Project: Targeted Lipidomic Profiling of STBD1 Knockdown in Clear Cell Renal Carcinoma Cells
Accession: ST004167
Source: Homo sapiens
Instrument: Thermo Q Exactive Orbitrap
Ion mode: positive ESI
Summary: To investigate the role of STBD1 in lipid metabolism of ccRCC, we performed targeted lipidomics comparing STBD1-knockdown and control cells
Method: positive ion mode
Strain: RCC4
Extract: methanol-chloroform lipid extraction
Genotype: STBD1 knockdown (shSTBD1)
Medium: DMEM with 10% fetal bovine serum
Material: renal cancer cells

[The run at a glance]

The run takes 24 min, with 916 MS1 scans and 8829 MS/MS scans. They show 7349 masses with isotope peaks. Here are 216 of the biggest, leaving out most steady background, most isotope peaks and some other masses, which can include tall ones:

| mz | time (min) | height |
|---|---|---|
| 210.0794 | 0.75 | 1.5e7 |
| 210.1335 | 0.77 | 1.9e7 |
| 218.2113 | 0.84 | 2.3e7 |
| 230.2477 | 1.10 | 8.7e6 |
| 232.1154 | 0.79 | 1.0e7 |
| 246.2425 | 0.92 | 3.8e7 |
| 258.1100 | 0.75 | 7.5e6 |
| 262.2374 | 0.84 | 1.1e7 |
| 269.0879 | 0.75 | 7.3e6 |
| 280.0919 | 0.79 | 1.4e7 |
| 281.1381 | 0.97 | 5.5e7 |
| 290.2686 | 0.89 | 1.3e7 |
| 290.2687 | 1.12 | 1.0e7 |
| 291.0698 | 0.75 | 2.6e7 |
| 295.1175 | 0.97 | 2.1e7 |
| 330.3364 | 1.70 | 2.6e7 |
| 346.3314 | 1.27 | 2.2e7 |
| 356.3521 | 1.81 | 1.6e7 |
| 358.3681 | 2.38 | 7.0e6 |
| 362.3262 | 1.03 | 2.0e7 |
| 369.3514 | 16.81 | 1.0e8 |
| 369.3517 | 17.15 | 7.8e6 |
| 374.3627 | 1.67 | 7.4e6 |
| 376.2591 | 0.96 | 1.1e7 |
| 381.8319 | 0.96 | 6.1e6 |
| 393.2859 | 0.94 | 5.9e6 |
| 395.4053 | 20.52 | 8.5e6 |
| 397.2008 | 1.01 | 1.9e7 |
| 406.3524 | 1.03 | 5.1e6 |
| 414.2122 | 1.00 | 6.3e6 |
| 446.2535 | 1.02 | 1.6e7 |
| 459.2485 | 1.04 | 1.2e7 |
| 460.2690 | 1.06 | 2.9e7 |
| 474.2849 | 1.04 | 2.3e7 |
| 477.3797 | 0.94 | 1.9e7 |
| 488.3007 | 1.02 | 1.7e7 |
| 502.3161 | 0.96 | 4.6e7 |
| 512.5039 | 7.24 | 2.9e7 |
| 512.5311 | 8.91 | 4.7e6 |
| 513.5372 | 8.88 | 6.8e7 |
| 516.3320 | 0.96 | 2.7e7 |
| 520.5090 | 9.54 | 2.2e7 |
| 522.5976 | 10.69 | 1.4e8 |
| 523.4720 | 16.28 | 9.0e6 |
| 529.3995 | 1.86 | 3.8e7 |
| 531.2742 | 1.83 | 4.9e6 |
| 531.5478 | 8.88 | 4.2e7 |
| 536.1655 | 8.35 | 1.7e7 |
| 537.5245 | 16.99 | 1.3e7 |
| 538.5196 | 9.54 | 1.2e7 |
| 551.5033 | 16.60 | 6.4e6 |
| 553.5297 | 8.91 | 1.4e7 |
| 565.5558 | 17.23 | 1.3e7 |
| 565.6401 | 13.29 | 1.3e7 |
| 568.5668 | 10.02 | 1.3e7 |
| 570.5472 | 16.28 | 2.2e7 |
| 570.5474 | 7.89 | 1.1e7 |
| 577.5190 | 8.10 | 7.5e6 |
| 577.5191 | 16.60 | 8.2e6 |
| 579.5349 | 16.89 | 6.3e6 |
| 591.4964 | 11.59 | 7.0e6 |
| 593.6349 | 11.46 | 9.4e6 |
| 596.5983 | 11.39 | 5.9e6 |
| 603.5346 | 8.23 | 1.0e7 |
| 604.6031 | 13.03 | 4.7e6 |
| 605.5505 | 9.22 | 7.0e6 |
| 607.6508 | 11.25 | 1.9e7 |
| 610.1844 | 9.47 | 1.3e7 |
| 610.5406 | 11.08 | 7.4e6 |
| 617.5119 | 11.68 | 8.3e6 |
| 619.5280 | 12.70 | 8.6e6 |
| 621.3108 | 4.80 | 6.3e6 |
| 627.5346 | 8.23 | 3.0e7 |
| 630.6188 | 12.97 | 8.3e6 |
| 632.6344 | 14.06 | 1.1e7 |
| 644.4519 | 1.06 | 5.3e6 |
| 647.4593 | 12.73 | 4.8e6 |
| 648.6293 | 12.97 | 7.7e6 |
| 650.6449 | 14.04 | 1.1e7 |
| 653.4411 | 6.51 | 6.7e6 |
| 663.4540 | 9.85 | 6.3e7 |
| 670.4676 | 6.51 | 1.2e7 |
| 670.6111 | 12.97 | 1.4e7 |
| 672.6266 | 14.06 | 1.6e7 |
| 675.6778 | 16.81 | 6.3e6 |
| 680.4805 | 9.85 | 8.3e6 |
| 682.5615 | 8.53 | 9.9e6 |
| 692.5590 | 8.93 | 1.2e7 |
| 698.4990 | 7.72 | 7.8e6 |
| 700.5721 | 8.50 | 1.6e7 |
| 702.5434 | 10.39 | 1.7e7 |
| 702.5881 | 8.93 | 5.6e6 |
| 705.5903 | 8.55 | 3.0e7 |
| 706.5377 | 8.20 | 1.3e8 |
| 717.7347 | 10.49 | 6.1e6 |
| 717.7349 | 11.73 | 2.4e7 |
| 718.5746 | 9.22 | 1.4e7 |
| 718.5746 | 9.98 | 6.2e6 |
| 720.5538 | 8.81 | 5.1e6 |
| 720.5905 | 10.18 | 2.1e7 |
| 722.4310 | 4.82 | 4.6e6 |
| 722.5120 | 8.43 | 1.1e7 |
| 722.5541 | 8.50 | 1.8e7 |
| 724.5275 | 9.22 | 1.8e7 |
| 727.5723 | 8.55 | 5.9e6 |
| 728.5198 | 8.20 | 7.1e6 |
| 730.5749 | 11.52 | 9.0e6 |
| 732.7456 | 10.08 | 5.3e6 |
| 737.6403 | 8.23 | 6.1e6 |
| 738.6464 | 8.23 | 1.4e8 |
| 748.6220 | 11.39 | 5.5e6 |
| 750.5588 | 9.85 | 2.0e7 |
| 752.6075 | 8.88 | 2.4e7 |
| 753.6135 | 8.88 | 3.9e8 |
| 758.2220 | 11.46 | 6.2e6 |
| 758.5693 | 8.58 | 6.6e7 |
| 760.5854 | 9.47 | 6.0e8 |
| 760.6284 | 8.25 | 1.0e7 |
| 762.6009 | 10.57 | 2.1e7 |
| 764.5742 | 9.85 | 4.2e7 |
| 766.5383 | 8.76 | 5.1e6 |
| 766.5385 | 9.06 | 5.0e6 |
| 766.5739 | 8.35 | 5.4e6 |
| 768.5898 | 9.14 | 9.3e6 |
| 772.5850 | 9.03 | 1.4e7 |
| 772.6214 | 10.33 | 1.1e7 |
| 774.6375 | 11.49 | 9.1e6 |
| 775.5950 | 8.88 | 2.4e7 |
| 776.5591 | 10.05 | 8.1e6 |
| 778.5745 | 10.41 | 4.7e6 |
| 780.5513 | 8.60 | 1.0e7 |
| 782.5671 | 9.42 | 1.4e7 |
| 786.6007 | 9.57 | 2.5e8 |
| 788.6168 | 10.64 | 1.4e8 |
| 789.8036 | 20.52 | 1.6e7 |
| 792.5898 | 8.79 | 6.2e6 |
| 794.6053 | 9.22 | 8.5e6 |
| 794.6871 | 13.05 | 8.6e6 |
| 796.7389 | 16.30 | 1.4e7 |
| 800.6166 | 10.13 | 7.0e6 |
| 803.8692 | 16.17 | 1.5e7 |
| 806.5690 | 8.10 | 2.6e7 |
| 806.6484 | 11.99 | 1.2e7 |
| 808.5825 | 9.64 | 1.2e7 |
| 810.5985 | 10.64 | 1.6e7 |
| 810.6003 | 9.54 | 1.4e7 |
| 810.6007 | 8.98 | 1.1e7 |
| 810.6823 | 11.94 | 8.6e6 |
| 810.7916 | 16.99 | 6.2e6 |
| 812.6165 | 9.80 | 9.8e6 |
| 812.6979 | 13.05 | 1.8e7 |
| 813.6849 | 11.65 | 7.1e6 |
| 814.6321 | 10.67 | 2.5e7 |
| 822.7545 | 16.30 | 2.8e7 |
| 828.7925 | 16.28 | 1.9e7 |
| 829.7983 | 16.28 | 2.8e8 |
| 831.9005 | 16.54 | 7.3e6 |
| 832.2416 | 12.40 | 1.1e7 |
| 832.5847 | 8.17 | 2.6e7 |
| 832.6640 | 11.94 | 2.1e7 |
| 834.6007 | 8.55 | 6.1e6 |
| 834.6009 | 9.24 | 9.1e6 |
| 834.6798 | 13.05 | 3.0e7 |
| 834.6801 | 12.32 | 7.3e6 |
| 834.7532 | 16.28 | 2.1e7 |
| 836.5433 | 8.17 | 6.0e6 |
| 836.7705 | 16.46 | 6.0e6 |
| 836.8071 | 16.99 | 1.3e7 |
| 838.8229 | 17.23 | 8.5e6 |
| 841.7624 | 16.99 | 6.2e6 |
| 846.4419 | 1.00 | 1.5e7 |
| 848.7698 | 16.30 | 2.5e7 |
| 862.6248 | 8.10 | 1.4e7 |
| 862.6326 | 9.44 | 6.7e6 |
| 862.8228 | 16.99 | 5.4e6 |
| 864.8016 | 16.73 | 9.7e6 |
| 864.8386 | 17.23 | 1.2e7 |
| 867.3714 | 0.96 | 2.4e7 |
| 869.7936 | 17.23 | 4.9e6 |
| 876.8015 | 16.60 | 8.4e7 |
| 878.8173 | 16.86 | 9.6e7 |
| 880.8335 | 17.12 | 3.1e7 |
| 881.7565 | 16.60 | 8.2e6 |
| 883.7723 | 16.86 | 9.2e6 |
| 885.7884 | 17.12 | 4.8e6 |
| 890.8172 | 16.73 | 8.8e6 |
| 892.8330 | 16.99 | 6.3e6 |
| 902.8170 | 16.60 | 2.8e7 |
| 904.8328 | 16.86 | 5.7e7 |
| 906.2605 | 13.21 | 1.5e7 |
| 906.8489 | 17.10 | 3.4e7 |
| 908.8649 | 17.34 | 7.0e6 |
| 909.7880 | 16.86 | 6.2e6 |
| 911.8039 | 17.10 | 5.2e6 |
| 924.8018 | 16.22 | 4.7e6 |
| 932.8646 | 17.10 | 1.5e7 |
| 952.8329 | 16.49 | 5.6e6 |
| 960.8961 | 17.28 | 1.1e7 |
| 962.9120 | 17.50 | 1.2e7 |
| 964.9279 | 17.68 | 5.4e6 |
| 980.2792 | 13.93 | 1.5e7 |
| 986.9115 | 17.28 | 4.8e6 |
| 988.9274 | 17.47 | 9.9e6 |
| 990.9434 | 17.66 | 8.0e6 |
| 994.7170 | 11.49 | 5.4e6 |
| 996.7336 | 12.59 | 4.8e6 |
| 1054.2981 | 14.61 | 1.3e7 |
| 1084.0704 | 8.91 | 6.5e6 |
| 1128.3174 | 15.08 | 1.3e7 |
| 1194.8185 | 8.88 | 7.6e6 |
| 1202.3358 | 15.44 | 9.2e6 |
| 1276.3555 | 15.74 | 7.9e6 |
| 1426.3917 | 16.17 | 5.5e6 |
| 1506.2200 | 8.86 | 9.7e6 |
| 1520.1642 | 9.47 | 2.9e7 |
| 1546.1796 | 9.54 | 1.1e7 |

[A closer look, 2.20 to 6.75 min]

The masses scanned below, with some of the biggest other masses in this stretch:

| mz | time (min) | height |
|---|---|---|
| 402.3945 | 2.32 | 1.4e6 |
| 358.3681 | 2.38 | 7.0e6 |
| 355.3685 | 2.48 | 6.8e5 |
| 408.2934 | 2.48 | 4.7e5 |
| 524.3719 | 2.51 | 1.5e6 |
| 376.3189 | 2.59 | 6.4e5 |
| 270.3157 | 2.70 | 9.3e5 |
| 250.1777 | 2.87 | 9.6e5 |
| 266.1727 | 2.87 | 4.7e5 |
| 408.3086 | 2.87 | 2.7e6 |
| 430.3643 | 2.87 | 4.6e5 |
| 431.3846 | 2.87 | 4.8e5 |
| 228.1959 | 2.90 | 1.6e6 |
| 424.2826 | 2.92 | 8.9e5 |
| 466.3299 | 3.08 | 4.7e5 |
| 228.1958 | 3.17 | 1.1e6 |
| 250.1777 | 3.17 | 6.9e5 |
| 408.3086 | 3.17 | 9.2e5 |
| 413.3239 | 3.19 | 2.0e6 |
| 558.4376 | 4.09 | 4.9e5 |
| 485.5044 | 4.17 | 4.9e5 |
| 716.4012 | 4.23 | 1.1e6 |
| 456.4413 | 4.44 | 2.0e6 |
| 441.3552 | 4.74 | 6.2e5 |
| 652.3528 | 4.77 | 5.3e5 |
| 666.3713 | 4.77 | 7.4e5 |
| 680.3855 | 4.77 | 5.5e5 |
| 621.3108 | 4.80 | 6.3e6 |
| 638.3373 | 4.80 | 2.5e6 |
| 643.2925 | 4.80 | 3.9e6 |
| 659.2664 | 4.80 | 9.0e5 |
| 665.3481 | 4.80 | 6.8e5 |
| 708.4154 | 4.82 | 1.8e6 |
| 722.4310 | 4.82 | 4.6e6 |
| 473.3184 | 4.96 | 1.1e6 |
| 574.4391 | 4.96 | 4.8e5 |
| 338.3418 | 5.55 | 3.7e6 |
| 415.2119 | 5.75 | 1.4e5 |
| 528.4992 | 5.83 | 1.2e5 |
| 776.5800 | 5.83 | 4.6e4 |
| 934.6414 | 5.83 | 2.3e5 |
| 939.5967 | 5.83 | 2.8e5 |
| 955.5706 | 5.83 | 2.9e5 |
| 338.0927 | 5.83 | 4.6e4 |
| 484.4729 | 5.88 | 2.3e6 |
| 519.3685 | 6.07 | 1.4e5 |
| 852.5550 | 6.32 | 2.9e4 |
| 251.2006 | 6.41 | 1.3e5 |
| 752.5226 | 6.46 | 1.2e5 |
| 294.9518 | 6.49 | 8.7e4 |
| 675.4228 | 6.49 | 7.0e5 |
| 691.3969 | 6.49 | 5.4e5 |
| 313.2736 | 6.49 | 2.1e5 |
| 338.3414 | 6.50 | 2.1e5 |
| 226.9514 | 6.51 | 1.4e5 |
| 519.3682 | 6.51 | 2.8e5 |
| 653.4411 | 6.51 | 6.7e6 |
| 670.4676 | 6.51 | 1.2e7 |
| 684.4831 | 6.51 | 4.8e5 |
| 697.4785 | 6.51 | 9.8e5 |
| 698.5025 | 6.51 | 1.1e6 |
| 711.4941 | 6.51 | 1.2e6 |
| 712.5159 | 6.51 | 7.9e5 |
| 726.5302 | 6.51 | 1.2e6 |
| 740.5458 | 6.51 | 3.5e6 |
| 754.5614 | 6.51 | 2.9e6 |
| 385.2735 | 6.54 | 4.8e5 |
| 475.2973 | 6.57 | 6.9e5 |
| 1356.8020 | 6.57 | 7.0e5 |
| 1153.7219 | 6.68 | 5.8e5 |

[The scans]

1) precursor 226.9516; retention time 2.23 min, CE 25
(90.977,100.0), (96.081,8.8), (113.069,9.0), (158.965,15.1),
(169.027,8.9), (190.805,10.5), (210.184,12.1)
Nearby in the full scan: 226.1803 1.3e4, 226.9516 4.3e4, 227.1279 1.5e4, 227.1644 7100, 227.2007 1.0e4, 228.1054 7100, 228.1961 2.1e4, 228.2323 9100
Likely salt cluster ion. The spectrum may be mixed.

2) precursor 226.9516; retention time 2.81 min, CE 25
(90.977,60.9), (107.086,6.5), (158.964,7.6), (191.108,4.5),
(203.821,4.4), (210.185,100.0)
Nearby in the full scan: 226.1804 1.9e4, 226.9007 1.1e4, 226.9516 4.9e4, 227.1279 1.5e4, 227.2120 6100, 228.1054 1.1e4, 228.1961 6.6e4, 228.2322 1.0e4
Likely salt cluster ion. This scan alone may not settle the call.

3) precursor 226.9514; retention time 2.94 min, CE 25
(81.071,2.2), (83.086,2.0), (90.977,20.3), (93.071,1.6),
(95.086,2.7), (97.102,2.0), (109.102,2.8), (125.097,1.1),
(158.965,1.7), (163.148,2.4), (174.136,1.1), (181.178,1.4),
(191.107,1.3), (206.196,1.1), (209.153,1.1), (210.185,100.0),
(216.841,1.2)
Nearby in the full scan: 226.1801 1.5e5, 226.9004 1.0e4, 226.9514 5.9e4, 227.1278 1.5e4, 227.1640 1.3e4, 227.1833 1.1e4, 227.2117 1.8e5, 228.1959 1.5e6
Likely salt cluster ion. This scan alone may not settle the call. The spectrum may be mixed.

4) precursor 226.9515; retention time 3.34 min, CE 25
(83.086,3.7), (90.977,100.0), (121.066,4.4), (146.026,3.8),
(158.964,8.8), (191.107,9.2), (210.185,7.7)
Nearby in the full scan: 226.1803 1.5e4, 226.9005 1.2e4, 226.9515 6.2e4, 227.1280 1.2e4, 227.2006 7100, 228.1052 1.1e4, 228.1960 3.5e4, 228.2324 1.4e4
Likely salt cluster ion.

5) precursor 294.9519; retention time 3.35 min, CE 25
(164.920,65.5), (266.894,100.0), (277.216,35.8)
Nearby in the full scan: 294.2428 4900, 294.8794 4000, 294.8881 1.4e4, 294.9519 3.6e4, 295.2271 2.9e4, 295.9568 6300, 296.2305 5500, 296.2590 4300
Likely inorganic or metal-containing ion. The spectrum may be mixed.

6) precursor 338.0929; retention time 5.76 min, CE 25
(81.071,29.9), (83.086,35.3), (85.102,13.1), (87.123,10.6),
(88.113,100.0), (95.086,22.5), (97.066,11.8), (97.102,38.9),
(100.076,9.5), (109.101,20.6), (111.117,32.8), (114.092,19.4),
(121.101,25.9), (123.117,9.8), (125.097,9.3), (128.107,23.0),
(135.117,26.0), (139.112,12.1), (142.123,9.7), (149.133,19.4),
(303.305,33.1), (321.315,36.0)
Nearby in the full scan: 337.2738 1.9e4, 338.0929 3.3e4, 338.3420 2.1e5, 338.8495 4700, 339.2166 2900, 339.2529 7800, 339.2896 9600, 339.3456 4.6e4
By mass alone: 139.112 C9H15O+, 135.117 C10H15+, 128.107 C7H14NO+, 125.097 C8H13O+, 121.101 C9H13+, 114.092 C6H12NO+, 111.117 C8H15+, 100.076 C5H10NO+, 97.102 C7H13+, 97.066 C6H9O+, 95.086 C7H11+, 88.113 C5H14N+, 83.086 C6H11+, 81.071 C6H9+. The spectrum may be mixed.

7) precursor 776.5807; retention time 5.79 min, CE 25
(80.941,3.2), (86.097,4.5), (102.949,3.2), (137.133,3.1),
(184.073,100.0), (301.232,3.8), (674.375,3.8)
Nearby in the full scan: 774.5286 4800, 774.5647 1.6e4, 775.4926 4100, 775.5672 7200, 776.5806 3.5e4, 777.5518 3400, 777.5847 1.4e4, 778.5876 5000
A weak lead: PC 34:1;O, C42H82NO9P, [M+H]+.
Assigned peaks:
- m/z 86.097 C5H12N+
- m/z 184.073 C5H15NO4P+

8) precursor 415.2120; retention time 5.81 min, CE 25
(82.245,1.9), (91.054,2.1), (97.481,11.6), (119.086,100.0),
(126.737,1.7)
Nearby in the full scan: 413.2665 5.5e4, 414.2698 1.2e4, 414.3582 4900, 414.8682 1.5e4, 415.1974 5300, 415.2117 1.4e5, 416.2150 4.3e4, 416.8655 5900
Tentative composition C24H31O6+.
Chance of each structure for C24H30O6 [M+H]+:
- 18% Dimethyldibenzylidene sorbitol, Cc1ccc(C2OC3COC(c4ccc(C)c(C)c4)OC3C(C(O)CO)O2)cc1C
- 8% CCc1ccc(C2OC3COC(c4ccc(CC)cc4)OC3C(C(O)CO)O2)cc1
- 5% Cc1ccc(C2OC3COC(c4ccc(C)cc4C)OC3C(C(O)CO)O2)c(C)c1
- 3% Cc1ccc(C2OCC(C(O)C(O)C3COC(c4ccc(C)c(C)c4)O3)O2)cc1C
- 3% Cc1cc(C)cc(C2OC3COC(c4cc(C)cc(C)c4)OC3C(C(O)CO)O2)c1
- 63% something else
Assigned peaks:
- m/z 119.086 C9H11+

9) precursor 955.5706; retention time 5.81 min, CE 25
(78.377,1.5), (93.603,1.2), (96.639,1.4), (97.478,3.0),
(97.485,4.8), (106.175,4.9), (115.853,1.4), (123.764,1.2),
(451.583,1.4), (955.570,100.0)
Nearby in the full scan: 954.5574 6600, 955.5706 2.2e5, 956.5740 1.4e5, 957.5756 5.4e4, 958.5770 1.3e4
Tentative composition C56H84KO10+. This ion alone may not settle the call.

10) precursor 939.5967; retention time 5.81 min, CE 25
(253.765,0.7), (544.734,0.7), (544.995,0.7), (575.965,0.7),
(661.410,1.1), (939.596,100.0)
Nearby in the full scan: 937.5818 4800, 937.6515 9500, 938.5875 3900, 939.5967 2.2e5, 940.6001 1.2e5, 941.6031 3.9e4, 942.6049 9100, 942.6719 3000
Appears at about the same time as scan 9, and the two masses fit one molecule, C56H84O10, as [M+K]+ there and [M+Na]+ here. The ion is then C56H84NaO10+.

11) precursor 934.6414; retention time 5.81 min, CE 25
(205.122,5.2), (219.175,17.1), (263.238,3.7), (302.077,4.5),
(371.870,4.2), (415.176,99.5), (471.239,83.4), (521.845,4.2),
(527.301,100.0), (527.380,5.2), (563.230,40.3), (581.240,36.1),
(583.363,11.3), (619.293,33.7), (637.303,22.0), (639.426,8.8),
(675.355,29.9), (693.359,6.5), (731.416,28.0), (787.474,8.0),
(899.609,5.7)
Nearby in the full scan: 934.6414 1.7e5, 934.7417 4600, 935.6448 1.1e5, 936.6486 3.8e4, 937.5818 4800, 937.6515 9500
Comes out with scan 9, and the two masses fit one molecule, C56H84O10, as [M+K]+ there and [M+NH4]+ here. The ion is then C56H88NO10+.

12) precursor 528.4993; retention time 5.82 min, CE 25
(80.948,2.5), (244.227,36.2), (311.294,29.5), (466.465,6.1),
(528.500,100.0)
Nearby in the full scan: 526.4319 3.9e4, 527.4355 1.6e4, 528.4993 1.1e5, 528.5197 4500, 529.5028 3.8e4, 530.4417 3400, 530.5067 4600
Tentative composition C32H66NO4+. This scan alone may not settle the call.

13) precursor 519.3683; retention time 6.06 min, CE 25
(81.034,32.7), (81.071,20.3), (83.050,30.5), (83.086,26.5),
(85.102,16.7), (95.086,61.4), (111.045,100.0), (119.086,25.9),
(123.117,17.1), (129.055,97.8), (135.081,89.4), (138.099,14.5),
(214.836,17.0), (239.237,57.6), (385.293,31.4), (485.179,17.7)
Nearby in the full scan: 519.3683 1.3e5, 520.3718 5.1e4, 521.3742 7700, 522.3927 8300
Tentative composition C31H51O6+.
Assigned peaks:
- m/z 81.034 C5H5O+
- m/z 81.071 C6H9+
- m/z 83.050 C5H7O+
- m/z 83.086 C6H11+
- m/z 85.102 C6H13+
- m/z 95.086 C7H11+
- m/z 111.045 C6H7O2+
- m/z 119.086 C9H11+
- m/z 123.117 C9H15+
- m/z 129.055 C6H9O3+
- m/z 135.081 C9H11O+
- m/z 239.237 C16H31O+

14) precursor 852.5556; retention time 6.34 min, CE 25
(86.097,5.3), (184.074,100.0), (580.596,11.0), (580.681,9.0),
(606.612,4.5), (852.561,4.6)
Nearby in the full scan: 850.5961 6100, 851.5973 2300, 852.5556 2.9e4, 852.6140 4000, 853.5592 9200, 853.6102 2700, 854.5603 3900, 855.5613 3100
Level 3: PC 42:11 | C50H78NO8P | [M+H]+.
Assigned peaks:
- m/z 86.097 C5H12N+
- m/z 184.074 C5H15NO4P+
- m/z 852.561 precursor

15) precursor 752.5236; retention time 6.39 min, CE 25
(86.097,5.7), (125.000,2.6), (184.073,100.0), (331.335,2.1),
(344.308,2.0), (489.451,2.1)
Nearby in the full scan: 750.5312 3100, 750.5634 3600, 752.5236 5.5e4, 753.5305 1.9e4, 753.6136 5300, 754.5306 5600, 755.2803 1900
[M+H]+ of PC 34:5, C42H74NO8P (rule-based lipid annotation).
Assigned peaks:
- m/z 86.097 C5H12N+
- m/z 184.073 C5H15NO4P+

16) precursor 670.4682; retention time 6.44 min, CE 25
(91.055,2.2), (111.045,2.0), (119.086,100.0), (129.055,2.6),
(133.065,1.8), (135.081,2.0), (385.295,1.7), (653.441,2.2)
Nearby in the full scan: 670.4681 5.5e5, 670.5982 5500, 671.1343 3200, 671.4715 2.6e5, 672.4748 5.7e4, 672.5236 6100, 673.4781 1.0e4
Tentative composition C40H64NO7+.
Assigned peaks:
- m/z 119.086 C9H11+

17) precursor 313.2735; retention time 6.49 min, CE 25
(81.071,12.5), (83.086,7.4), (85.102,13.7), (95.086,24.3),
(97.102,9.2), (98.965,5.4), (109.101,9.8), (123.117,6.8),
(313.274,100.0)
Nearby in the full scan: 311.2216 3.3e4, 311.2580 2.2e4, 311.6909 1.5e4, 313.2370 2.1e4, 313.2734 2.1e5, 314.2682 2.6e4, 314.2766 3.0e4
Composition C19H37O3+; not identified further. Likely class: Glycerolipids.
Assigned peaks:
- m/z 81.071 C6H9+
- m/z 83.086 C6H11+
- m/z 85.102 C6H13+
- m/z 95.086 C7H11+
- m/z 97.102 C7H13+
- m/z 109.101 C8H13+
- m/z 123.117 C9H15+
- m/z 313.274 precursor

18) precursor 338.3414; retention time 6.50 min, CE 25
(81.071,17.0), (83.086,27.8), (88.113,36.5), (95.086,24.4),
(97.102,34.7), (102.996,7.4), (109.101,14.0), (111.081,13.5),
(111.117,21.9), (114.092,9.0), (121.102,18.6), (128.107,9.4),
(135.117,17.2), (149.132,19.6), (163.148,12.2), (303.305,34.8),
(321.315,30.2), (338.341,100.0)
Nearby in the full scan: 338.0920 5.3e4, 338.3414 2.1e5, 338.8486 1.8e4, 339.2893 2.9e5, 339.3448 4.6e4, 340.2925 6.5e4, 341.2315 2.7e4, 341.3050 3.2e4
Formula candidates: C22H44NO+ 0.94. If right, neutral C22H43NO, [M+H]+. If C22H44NO+: fragment formulas: 303.305 C22H39+, 163.148 C12H19+, 135.117 C10H15+, 128.107 C7H14NO+, 121.102 C9H13+, 114.092 C6H12NO+, 111.117 C8H15+, 111.081 C7H11O+, 109.101 C8H13+, 97.102 C7H13+, 95.086 C7H11+, 88.113 C5H14N+, 83.086 C6H11+, 81.071 C6H9+. Precursor loses H2O + NH3 to 303.305.

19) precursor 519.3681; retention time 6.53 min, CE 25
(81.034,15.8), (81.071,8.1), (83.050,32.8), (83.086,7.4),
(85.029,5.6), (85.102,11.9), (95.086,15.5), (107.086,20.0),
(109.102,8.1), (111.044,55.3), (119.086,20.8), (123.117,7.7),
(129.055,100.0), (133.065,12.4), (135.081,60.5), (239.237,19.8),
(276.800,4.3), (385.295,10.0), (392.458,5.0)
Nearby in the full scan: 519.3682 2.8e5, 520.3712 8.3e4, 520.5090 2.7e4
Tentative composition C31H51O6+.
Assigned peaks:
- m/z 81.034 C5H5O+
- m/z 81.071 C6H9+
- m/z 83.050 C5H7O+
- m/z 83.086 C6H11+
- m/z 85.029 C4H5O2+
- m/z 85.102 C6H13+
- m/z 95.086 C7H11+
- m/z 107.086 C8H11+
- m/z 109.102 C8H13+
- m/z 111.044 C6H7O2+
- m/z 119.086 C9H11+
- m/z 123.117 C9H15+
- m/z 129.055 C6H9O3+
- m/z 133.065 C9H9O+
- m/z 135.081 C9H11O+

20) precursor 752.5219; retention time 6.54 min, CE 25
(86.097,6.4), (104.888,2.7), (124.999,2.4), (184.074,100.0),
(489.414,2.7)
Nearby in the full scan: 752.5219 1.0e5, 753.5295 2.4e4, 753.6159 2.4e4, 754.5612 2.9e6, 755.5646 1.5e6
Fragments are those of a phosphatidylcholine. Mass fits PC 34:5, C42H74NO8P, as [M+H]+.
Assigned peaks:
- m/z 86.097 C5H12N+
- m/z 184.074 C5H15NO4P+

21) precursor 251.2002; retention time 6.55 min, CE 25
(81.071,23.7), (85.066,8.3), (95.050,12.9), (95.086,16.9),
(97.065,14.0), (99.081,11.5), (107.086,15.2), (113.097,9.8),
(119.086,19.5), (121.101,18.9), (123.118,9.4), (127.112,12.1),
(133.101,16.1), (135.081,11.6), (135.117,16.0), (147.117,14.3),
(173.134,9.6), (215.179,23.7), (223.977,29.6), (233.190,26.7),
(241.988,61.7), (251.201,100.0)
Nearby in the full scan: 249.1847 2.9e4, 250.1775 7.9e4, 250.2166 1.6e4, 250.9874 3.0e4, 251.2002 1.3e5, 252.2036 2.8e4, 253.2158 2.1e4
Composition C16H27O2+; not identified further.
Assigned peaks:
- m/z 81.071 C6H9+
- m/z 85.066 C5H9O+
- m/z 95.050 C6H7O+
- m/z 95.086 C7H11+
- m/z 97.065 C6H9O+
- m/z 99.081 C6H11O+
- m/z 107.086 C8H11+
- m/z 113.097 C7H13O+
- m/z 119.086 C9H11+
- m/z 121.101 C9H13+
- m/z 123.118 C9H15+
- m/z 127.112 C8H15O+
- m/z 133.101 C10H13+
- m/z 135.081 C9H11O+
- m/z 135.117 C10H15+
- m/z 147.117 C11H15+
- m/z 173.134 C13H17+
- m/z 233.190 C16H25O+
- m/z 251.201 precursor

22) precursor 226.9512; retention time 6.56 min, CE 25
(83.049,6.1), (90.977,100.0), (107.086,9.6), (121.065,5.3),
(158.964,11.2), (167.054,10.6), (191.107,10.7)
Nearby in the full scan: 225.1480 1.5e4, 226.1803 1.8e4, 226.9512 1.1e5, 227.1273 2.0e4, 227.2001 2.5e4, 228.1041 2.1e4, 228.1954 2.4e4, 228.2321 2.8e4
Likely salt cluster ion.

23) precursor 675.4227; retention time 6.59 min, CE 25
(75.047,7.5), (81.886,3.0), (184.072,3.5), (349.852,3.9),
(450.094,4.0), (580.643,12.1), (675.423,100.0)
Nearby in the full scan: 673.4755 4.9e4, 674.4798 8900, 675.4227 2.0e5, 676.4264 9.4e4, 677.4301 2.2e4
Comes out with scan 16, and together they fit one molecule, C40H60O7, as [M+NH4]+ there and [M+Na]+ here. So this ion is probably C40H60NaO7+.

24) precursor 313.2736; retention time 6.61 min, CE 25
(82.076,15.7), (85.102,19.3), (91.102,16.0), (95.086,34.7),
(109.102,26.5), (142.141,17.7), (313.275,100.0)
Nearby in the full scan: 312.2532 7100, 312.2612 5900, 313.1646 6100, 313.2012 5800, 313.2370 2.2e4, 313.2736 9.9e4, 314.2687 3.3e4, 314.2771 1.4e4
Composition C19H37O3+; not identified further.
Assigned peaks:
- m/z 85.102 C6H13+
- m/z 95.086 C7H11+
- m/z 109.102 C8H13+
- m/z 313.275 precursor

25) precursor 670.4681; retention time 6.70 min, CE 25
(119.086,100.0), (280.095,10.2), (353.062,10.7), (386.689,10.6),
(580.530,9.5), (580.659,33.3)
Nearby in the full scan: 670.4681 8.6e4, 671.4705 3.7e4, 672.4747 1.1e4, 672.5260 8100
Tentative composition C40H64NO7+.
Assigned peaks:
- m/z 119.086 C9H11+
- m/z 280.095 C14H16O6+•

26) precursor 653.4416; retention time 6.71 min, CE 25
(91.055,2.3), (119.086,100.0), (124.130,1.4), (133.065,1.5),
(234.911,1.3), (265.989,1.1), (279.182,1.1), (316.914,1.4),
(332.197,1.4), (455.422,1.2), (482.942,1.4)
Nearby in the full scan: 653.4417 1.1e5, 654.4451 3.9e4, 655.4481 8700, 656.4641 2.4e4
This mass peaks at the same time as that of scan 16, and the two masses fit one molecule, C40H60O7, as [M+NH4]+ there and [M+H]+ here. So this ion is probably C40H61O7+.
Assigned peaks:
- m/z 119.086 C9H11+

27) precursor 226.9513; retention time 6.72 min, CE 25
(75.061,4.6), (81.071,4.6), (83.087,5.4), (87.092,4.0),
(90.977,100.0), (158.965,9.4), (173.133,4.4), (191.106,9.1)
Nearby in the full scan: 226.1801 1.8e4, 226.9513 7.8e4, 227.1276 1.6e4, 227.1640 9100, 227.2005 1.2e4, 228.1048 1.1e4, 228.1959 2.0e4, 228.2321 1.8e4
Likely salt cluster ion.

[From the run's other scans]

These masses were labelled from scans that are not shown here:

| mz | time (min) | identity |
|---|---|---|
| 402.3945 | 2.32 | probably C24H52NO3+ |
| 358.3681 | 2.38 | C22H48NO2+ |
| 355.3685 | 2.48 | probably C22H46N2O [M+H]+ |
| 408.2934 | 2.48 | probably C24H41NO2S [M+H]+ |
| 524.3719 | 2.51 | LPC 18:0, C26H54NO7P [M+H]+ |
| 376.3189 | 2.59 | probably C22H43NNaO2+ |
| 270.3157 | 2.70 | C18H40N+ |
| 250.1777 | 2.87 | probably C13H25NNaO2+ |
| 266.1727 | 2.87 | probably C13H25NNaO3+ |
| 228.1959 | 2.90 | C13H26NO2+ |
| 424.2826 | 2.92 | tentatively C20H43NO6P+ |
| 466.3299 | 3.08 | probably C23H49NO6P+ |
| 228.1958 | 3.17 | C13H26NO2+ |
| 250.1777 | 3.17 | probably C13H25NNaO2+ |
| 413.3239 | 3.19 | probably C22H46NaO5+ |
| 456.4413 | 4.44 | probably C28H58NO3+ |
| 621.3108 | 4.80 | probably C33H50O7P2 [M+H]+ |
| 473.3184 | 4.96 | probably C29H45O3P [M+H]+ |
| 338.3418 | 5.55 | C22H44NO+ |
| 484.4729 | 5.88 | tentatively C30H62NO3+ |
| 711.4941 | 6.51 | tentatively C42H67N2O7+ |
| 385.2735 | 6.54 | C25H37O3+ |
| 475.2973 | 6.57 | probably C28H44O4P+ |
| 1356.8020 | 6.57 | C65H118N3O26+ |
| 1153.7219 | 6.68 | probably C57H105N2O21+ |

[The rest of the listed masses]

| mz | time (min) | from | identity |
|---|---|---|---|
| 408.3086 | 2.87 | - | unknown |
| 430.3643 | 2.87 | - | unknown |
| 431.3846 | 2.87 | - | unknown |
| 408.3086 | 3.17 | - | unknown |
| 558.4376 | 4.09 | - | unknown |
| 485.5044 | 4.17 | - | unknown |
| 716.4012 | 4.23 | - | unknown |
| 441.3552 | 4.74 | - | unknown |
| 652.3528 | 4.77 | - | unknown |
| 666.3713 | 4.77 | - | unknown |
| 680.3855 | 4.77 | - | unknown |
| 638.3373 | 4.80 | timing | probably [M+NH4]+ of the molecule that gives 621.3108 (C33H50O7P2) |
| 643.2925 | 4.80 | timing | probably [M+Na]+ of the molecule that gives 621.3108 (C33H50O7P2) |
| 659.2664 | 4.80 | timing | probably [M+K]+ of the molecule that gives 621.3108 (C33H50O7P2) |
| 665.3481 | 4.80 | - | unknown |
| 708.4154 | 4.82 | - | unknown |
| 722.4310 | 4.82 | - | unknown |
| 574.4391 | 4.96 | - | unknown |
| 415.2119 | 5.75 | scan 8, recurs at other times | tentatively C24H31O6+ (perhaps background, or a peak's tail) |
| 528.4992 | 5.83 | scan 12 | tentatively C32H66NO4+ |
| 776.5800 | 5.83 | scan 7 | tentatively PC 34:1;O, C42H82NO9P [M+H]+ |
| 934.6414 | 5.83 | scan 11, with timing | probably [M+NH4]+ of the molecule that gives 955.5706 (tentatively C56H84O10) |
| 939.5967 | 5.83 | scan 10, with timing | probably [M+Na]+ of the molecule that gives 955.5706 (tentatively C56H84O10) |
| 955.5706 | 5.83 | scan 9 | tentatively C56H84KO10+, which with 939.5967 and 934.6414 fits [M+K]+ of C56H84O10 |
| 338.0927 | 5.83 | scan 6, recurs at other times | unknown (perhaps background, or a peak's tail) |
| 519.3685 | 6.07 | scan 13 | tentatively C31H51O6+ |
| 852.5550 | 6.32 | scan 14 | PC 42:11, C50H78NO8P [M+H]+ |
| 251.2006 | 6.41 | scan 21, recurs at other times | C16H27O2+ (perhaps background, or a peak's tail) |
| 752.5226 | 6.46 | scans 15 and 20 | PC 34:5, C42H74NO8P [M+H]+ |
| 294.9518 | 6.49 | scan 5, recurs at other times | probably an inorganic or metal-containing ion (perhaps background, or a peak's tail) |
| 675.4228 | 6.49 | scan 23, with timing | probably [M+Na]+ of the molecule that gives 670.4676 (tentatively C40H60O7) |
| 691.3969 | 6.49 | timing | probably [M+K]+ of the molecule that gives 670.4676 (tentatively C40H60O7) |
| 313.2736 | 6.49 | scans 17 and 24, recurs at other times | C19H37O3+ (perhaps background, or a peak's tail) |
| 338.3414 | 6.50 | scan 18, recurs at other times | unknown (perhaps background, or a peak's tail) |
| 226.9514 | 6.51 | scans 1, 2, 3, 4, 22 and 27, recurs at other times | probably a salt cluster ion (perhaps background, or a peak's tail) |
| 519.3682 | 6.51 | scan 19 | tentatively C31H51O6+ |
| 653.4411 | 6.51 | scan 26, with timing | probably [M+H]+ of the molecule that gives 670.4676 (tentatively C40H60O7) |
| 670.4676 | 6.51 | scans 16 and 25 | tentatively C40H64NO7+, which with 653.4411, 675.4228 and 691.3969 fits [M+NH4]+ of C40H60O7 |
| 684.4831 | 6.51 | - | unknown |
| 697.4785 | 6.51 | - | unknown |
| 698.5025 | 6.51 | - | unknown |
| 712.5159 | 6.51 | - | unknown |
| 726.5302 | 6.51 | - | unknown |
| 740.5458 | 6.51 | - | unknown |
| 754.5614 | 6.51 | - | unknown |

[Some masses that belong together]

- At 4.80 min, 4 masses probably come from one molecule, C33H50O7P2: 621.3108 [M+H]+, 643.2925 [M+Na]+, 638.3373 [M+NH4]+ and 659.2664 [M+K]+.
- At 5.83 min, 3 masses probably come from one molecule, C56H84O10: 955.5706 [M+K]+, 939.5967 [M+Na]+ and 934.6414 [M+NH4]+.
- At 6.51 min, 4 masses probably come from one molecule, C40H60O7: 670.4676 [M+NH4]+, 653.4411 [M+H]+, 675.4228 [M+Na]+ and 691.3969 [M+K]+.